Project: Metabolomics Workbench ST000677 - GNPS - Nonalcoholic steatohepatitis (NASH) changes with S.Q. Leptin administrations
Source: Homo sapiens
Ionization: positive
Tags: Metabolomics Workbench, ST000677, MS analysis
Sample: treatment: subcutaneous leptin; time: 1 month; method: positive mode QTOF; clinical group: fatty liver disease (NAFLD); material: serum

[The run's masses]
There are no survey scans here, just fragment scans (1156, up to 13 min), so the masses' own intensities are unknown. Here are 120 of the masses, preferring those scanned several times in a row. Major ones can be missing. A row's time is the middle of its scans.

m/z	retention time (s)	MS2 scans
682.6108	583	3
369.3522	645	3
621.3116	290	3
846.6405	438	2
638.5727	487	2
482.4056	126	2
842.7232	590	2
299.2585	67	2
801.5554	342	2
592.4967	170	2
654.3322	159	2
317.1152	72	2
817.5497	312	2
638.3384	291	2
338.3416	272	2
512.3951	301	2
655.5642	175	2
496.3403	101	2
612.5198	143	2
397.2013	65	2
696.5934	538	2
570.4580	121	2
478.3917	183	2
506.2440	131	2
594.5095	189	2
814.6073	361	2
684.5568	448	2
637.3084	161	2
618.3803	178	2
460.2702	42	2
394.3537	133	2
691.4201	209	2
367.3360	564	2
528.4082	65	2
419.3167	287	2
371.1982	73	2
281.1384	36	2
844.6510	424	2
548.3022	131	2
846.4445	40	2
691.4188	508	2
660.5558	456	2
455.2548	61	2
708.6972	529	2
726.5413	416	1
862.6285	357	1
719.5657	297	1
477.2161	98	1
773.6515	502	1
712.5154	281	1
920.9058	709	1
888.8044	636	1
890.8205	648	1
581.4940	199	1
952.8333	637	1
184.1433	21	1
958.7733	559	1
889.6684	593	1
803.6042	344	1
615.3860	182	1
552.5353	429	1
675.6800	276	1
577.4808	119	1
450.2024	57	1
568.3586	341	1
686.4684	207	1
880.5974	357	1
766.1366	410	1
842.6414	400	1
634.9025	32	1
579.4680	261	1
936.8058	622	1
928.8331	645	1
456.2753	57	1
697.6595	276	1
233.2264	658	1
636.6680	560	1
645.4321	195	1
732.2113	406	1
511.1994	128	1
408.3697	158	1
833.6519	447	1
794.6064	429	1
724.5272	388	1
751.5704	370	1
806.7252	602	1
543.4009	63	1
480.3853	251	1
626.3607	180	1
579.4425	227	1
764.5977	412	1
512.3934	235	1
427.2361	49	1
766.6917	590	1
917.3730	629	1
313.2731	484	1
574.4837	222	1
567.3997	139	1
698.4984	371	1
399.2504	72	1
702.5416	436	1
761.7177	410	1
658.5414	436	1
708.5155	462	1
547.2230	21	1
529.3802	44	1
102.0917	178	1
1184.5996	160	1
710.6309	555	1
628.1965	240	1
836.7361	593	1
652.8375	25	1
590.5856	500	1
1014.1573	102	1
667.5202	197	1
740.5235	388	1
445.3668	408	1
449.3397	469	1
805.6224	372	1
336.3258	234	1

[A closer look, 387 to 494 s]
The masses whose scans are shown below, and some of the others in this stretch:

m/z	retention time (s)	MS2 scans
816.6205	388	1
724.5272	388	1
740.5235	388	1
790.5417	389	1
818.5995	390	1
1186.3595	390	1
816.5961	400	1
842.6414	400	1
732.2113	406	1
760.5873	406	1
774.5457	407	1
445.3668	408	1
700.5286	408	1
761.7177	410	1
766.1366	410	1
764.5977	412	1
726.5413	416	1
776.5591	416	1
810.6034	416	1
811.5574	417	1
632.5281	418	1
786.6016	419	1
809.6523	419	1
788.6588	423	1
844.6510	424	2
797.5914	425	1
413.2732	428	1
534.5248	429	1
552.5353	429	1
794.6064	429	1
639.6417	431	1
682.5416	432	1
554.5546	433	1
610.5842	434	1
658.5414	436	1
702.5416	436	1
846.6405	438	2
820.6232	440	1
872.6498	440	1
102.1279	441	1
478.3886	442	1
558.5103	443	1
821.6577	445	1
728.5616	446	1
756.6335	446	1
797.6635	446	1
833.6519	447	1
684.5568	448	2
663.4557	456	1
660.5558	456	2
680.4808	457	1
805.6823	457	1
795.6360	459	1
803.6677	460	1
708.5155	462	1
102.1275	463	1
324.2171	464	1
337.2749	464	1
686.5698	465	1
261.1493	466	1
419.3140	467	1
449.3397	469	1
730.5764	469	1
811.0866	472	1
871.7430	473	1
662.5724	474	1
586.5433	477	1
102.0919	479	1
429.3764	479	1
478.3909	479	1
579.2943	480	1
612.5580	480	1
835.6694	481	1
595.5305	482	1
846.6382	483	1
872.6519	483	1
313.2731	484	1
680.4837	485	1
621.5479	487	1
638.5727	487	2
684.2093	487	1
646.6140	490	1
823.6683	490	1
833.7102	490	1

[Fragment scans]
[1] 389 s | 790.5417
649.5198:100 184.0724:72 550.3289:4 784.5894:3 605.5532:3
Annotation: Mass differences fit C2H8NO4P to 649.5198. Ion formula probably C45H77NO8P+. (p = 0.83) Class: Glycerophospholipids.

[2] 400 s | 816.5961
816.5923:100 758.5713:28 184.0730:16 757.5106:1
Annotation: Ion formula probably C48H83NO7P+. This scan alone may not settle the call.

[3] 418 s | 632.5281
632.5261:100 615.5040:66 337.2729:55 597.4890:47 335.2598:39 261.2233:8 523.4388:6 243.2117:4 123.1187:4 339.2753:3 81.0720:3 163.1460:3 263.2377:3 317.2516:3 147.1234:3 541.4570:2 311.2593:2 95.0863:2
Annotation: Mass differences fit H2O + NH3 to 597.4890. Fragments: 597.4890 C39H65O4+, 337.2729 C21H37O3+. Composition C39H70NO5+; not identified further. (p = 1.00) Class: Glycerolipids.

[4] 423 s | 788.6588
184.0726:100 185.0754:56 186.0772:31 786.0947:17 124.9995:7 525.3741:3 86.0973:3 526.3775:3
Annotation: [M+H]+ of PC O-37:1, C45H90NO7P.

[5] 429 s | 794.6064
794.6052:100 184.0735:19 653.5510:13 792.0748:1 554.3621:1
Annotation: C46H85NO7P+; most likely C46H84NO7P as [M+H]+. No structure assigned. (p = 0.82) Class: Glycerophospholipids.

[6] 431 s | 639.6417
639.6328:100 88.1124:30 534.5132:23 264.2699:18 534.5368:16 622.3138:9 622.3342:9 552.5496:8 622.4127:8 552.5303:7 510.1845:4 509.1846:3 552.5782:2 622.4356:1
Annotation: Low-mass fragments fit 88.1124 C5H14N+. Candidate ion formulas, none certain: C40H83N2O3+ 0.44. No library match.

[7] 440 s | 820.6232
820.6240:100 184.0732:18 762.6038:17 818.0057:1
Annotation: Ion formula probably C48H87NO7P+. (p = 0.64) Class: Glycerophospholipids.

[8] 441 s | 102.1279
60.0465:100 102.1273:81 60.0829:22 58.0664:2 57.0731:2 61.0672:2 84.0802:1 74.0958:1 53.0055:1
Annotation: Ion formula probably C6H16N+.

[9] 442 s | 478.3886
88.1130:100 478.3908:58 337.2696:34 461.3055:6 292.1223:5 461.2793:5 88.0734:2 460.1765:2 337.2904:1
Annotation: Composition C29H52NO4+; not identified further. This scan alone may not settle the call. (p = 0.95)

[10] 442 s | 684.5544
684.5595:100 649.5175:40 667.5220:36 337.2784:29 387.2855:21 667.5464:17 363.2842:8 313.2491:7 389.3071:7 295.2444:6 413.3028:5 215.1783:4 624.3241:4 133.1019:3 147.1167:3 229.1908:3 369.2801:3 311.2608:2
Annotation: Mass differences fit H2O + NH3 to 649.5175. Ion formula probably C43H74NO5+. This scan alone may not settle the call.

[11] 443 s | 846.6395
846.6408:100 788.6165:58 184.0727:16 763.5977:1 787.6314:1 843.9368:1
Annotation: Ion formula probably C50H89NO7P+. This scan alone may not settle the call.

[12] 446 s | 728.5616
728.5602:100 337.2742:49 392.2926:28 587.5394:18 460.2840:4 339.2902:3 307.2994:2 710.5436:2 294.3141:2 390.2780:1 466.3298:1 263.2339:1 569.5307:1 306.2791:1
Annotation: Mass differences fit C2H8NO4P to 587.5394. Fragments: 587.5394 C39H71O3+, 460.2840 C23H43NO6P+, 337.2742 C21H37O3+. A weak lead: PE O-36:3, C41H78NO7P, [M+H]+. (p = 0.52)

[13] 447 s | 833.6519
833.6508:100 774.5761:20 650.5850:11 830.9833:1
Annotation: Mass differences fit C3H9N to 774.5761. Probably SM 42:3;O2, C47H91N2O6P, as [M+Na]+. (p = 0.82)

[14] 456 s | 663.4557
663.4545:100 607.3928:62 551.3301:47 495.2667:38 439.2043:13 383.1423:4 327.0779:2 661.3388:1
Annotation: Peaks explained: 607.3928 C38H56O4P+, 551.3301 C34H48O4P+, 495.2667 C30H40O4P+, 439.2043 C26H32O4P+, 383.1423 C22H24O4P+. Neutral formula C42H63O4P ([M+H]+); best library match Tris(2,4-di-tert-butylphenyl)phosphate, SMILES CC(C)(C)c1ccc(OP(=O)(Oc2ccc(C(C)(C)C)cc2C(C)(C)C)Oc2ccc(C(C)(C)C)cc2C(C)(C)C)c(C(C)(C)C)c1. Compound class: Organic acids and derivatives / Organic phosphoric acids and derivatives.

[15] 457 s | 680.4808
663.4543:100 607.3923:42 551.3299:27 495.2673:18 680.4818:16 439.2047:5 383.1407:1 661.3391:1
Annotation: Comes out with scan 14, and together they fit one molecule, C42H63O4P, as [M+H]+ there and [M+NH4]+ here. Mass differences fit NH3 to 663.4543. Fragments: 663.4543 C42H64O4P+, 607.3923 C38H56O4P+. [M+NH4]+ of C42H63O4P, probably Tris(2,4-di-tert-butylphenyl)phosphate, CC(C)(C)c1ccc(OP(=O)(Oc2ccc(C(C)(C)C)cc2C(C)(C)C)Oc2ccc(C(C)(C)C)cc2C(C)(C)C)c(C(C)(C)C)c1. (p = 0.73). Class: Organic phosphoric acids and derivatives.
Ranked candidates for C42H63O4P [M+NH4]+:
- Tris(2,4-di-tert-butylphenyl)phosphate, CC(C)(C)c1ccc(OP(=O)(Oc2ccc(C(C)(C)C)cc2C(C)(C)C)Oc2ccc(C(C)(C)C)cc2C(C)(C)C)c(C(C)(C)C)c1 73%
- tris(3,5-ditert-butylphenyl) phosphate, CC(C)(C)c1cc(OP(=O)(Oc2cc(C(C)(C)C)cc(C(C)(C)C)c2)Oc2cc(C(C)(C)C)cc(C(C)(C)C)c2)cc(C(C)(C)C)c1 4%
- not listed 23%

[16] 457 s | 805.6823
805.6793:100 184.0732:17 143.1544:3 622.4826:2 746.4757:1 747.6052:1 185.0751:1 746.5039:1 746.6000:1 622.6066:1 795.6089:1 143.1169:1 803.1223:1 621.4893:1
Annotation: Assigned ions: 622.4826 C33H69NO7P+, 184.0732 C5H15NO4P+, 143.1544 C8H19N2+. Probably SM 40:0;O3, C45H93N2O7P, as [M+H]+. (p = 0.78)

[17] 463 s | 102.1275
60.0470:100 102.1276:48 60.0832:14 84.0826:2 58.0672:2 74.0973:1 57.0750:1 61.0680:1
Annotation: Ion formula probably C6H16N+.

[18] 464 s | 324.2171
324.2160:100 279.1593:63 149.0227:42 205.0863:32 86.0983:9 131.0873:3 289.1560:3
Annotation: Mass differences fit C2H7N to 279.1593. Ion formula probably C18H30NO4+. This spectrum alone may not be enough to confirm it. (p = 0.78).
Ranked candidates for C18H26O4 [M+NH4]+:
- Dipentyl phthalate, CCCCCOC(=O)c1ccccc1C(=O)OCCCCC 28%
- not listed 72%

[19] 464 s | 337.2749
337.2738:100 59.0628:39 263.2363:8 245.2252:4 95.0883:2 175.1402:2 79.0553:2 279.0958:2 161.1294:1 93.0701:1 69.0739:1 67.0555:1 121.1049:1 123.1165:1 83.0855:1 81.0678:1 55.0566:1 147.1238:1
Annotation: Composition C21H37O3+; not identified further. Possibly formed in the source.

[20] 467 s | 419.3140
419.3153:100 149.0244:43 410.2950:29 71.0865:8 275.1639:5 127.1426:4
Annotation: Peaks explained: 275.1639 C17H23O3+, 71.0865 C5H11+. Ion formula probably C26H43O4+.

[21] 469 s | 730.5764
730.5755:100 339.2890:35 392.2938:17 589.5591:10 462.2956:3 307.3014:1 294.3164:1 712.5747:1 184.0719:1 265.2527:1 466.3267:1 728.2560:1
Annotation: Peaks explained: 462.2956 C23H45NO6P+, 339.2890 C21H39O3+. A weak lead: PE O-36:2, C41H80NO7P, [M+H]+. (p = 0.55)

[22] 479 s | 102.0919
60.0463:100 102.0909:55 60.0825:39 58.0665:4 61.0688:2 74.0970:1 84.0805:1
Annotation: Ion formula probably C5H12NO+.

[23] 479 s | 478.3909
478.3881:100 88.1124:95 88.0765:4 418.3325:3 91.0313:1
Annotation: Assigned product ions: 88.1124 C5H14N+, 88.0765 C4H10NO+. Ion formula probably C29H52NO4+. (p = 0.75) Class: Steroids and steroid derivatives.

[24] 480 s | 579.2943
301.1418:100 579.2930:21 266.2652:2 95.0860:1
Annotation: Ion formula probably C32H44NaO8+. (p = 0.81)

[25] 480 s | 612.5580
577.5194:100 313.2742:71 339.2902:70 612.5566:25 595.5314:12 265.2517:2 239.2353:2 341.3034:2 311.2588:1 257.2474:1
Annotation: Peaks explained: 595.5314 C37H71O5+, 577.5194 C37H69O4+, 339.2902 C21H39O3+, 313.2742 C19H37O3+. Fragments are those of a diacylglycerol. Mass fits DG 16:0_18:1, C37H70O5, as [M+NH4]+. Double-bond positions are not determined.

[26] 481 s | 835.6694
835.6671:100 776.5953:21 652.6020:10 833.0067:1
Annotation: Mass differences fit C3H9N to 776.5953. Probably SM 42:2;O2, C47H93N2O6P, as [M+Na]+. (p = 0.78)

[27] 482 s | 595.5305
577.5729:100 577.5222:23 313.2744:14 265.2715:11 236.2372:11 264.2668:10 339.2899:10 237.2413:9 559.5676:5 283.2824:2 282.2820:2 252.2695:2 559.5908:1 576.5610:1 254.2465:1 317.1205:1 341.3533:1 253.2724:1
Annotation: Appears at about the same time as scan 25, and the two masses fit one molecule, C37H70O5, as [M+NH4]+ there and [M+H]+ here. That would make the ion C37H71O5+.

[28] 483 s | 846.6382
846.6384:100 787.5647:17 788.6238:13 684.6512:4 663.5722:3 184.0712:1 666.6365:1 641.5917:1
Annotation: Mass differences fit C3H9N to 787.5647. Fragments: 787.5647 C45H81NaO7P+, 666.6365 C42H84NO4+. C48H90NNaO7P+; most likely C48H90NO7P as [M+Na]+. No structure assigned. (p = 0.89) Class: Glycerophospholipids.

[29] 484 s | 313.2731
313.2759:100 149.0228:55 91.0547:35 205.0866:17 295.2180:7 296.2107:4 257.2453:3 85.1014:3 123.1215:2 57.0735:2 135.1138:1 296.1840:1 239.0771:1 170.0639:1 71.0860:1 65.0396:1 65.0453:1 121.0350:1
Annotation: Low-mass fragments fit 91.0547 C7H7+, 85.1014 C6H13+. Often a marker: 91.0547 (benzyl or tropylium); isomers are possible. No formula scored well. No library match.

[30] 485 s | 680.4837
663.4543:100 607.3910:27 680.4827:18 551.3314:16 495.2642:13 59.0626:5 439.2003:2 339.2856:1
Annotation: Mass differences fit NH3 to 663.4543. Peaks explained: 663.4543 C42H64O4P+, 607.3910 C38H56O4P+, 551.3314 C34H48O4P+, 495.2642 C30H40O4P+. [M+NH4]+ of C42H63O4P, probably Tris(2,4-di-tert-butylphenyl)phosphate, CC(C)(C)c1ccc(OP(=O)(Oc2ccc(C(C)(C)C)cc2C(C)(C)C)Oc2ccc(C(C)(C)C)cc2C(C)(C)C)c(C(C)(C)C)c1. (p = 0.73). Class: Organic phosphoric acids and derivatives.
Ranked candidates for C42H63O4P [M+NH4]+:
- Tris(2,4-di-tert-butylphenyl)phosphate, CC(C)(C)c1ccc(OP(=O)(Oc2ccc(C(C)(C)C)cc2C(C)(C)C)Oc2ccc(C(C)(C)C)cc2C(C)(C)C)c(C(C)(C)C)c1 73%
- tris(3,5-ditert-butylphenyl) phosphate, CC(C)(C)c1cc(OP(=O)(Oc2cc(C(C)(C)C)cc(C(C)(C)C)c2)Oc2cc(C(C)(C)C)cc(C(C)(C)C)c2)cc(C(C)(C)C)c1 4%
- not listed 23%

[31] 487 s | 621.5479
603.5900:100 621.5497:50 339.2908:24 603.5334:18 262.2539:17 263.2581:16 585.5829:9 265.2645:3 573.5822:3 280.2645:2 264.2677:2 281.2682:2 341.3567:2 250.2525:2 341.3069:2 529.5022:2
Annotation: Peaks explained: 603.5334 C39H71O4+, 339.2908 C21H39O3+. Ion formula probably C39H73O5+. Much of the strong signal is not assigned to this ion.

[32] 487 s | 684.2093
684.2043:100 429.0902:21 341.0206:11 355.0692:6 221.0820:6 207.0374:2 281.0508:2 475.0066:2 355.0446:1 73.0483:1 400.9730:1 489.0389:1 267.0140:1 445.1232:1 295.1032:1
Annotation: Likely siloxane background ion. (p = 0.95)

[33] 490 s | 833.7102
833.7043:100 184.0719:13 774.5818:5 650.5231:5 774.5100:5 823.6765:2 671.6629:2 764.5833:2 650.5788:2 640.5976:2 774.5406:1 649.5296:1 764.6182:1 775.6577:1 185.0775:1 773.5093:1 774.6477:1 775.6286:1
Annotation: Fragment formulas: 775.6577 C45H92O7P+, 775.6286 C43H88N2O7P+, 649.5296 C35H74N2O6P+. C47H98N2O7P+; most likely C47H97N2O7P as [M+H]+. No structure assigned. (p = 0.85)

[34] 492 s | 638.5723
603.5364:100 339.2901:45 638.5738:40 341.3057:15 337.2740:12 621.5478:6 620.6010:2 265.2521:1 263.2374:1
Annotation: Assigned ions: 603.5364 C39H71O4+, 341.3057 C21H41O3+, 339.2901 C21H39O3+, 337.2740 C21H37O3+. diacylglycerol; DG 36:2; C39H72O5; [M+NH4]+.

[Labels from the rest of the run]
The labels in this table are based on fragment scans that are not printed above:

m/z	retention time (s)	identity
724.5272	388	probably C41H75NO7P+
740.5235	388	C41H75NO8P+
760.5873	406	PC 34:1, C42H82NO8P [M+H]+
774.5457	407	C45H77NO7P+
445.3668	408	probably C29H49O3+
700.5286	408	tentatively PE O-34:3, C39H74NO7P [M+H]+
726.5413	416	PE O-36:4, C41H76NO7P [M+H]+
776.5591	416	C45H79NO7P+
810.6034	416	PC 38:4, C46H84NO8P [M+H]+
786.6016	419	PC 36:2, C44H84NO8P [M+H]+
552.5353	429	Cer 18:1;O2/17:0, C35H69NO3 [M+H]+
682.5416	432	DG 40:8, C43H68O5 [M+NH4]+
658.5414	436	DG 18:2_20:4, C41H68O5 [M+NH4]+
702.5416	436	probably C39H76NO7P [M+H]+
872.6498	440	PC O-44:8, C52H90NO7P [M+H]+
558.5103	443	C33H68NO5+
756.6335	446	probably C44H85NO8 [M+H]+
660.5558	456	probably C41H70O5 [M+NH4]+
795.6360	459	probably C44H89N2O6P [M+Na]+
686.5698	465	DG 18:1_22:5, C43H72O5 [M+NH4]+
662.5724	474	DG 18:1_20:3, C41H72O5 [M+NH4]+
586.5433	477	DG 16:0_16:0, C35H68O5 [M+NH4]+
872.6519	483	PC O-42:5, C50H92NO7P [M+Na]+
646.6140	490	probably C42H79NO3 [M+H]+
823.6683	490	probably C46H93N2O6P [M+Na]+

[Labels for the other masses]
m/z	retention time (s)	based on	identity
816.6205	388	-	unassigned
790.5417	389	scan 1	tentatively C45H77NO8P+
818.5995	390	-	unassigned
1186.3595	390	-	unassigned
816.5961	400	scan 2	tentatively C48H83NO7P+
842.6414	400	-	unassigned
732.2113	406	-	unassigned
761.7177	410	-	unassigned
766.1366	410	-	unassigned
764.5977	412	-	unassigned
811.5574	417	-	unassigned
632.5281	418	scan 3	C39H70NO5+
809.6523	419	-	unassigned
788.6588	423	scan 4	likely PC O-37:1, C45H90NO7P [M+H]+
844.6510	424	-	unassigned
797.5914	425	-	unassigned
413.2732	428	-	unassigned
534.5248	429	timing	probably [M+H-H2O]+ of the molecule that gives 552.5353 (Cer 18:1;O2/17:0)
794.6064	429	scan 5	probably C46H84NO7P [M+H]+
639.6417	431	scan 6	unassigned
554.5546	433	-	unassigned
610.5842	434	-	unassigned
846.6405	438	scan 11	tentatively C50H89NO7P+
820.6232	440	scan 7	tentatively C48H87NO7P+
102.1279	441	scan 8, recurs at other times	tentatively C6H16N+ (perhaps background, or a peak's tail)
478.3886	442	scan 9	probably C29H52NO4+
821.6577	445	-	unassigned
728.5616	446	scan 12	tentatively PE O-36:3, C41H78NO7P [M+H]+
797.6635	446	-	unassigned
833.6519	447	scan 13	likely SM 42:3;O2, C47H91N2O6P [M+Na]+
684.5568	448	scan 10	tentatively C43H74NO5+
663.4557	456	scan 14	putatively Tris(2,4-di-tert-butylphenyl)phosphate, C42H63O4P [M+H]+, usually a lab contaminant
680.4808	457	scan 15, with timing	probably [M+NH4]+ of the molecule that gives 663.4557 (putatively Tris(2,4-di-tert-butylphenyl)phosphate), usually a lab contaminant
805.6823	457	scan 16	likely SM 40:0;O3, C45H93N2O7P [M+H]+
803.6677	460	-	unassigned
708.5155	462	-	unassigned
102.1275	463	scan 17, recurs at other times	tentatively C6H16N+ (perhaps background, or a peak's tail)
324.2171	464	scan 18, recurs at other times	tentatively C18H30NO4+ (perhaps background, or a peak's tail)
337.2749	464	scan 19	probably C21H37O3+
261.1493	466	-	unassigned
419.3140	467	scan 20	tentatively C26H43O4+
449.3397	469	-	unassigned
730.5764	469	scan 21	tentatively PE O-36:2, C41H80NO7P [M+H]+
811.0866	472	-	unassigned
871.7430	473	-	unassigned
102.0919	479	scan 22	tentatively C5H12NO+
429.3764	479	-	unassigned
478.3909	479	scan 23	tentatively C29H52NO4+
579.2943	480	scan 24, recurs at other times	tentatively C32H44NaO8+ (perhaps background, or a peak's tail)
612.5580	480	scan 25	DG 16:0_18:1, C37H70O5 [M+NH4]+
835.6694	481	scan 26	likely SM 42:2;O2, C47H93N2O6P [M+Na]+
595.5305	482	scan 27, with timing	probably [M+H]+ of the molecule that gives 612.5580 (DG 16:0_18:1)
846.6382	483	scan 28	probably C48H90NO7P [M+Na]+
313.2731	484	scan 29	unassigned
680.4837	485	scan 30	likely Tris(2,4-di-tert-butylphenyl)phosphate, C42H63O4P [M+NH4]+, usually a lab contaminant
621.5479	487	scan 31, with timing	probably [M+H]+ of the molecule that gives 638.5727 (DG 36:2)
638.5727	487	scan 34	DG 36:2, C39H72O5 [M+NH4]+
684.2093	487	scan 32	probably a siloxane background ion
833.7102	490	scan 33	probably C47H97N2O7P [M+H]+

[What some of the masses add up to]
- At 429 s, 2 masses probably come from one molecule, Cer 18:1;O2/17:0 (C35H69NO3): 552.5353 [M+H]+ and 534.5248 [M+H-H2O]+.
- At 456 s, 2 masses probably come from one molecule, putatively Tris(2,4-di-tert-butylphenyl)phosphate (C42H63O4P), usually a lab contaminant: 663.4557 [M+H]+ and 680.4808 [M+NH4]+.
- At 480 s, 2 masses probably come from one molecule, DG 16:0_18:1 (C37H70O5): 612.5580 [M+NH4]+ and 595.5305 [M+H]+.
- At 487 s, 2 masses probably come from one molecule, DG 36:2 (C39H72O5): 638.5727 [M+NH4]+ and 621.5479 [M+H]+.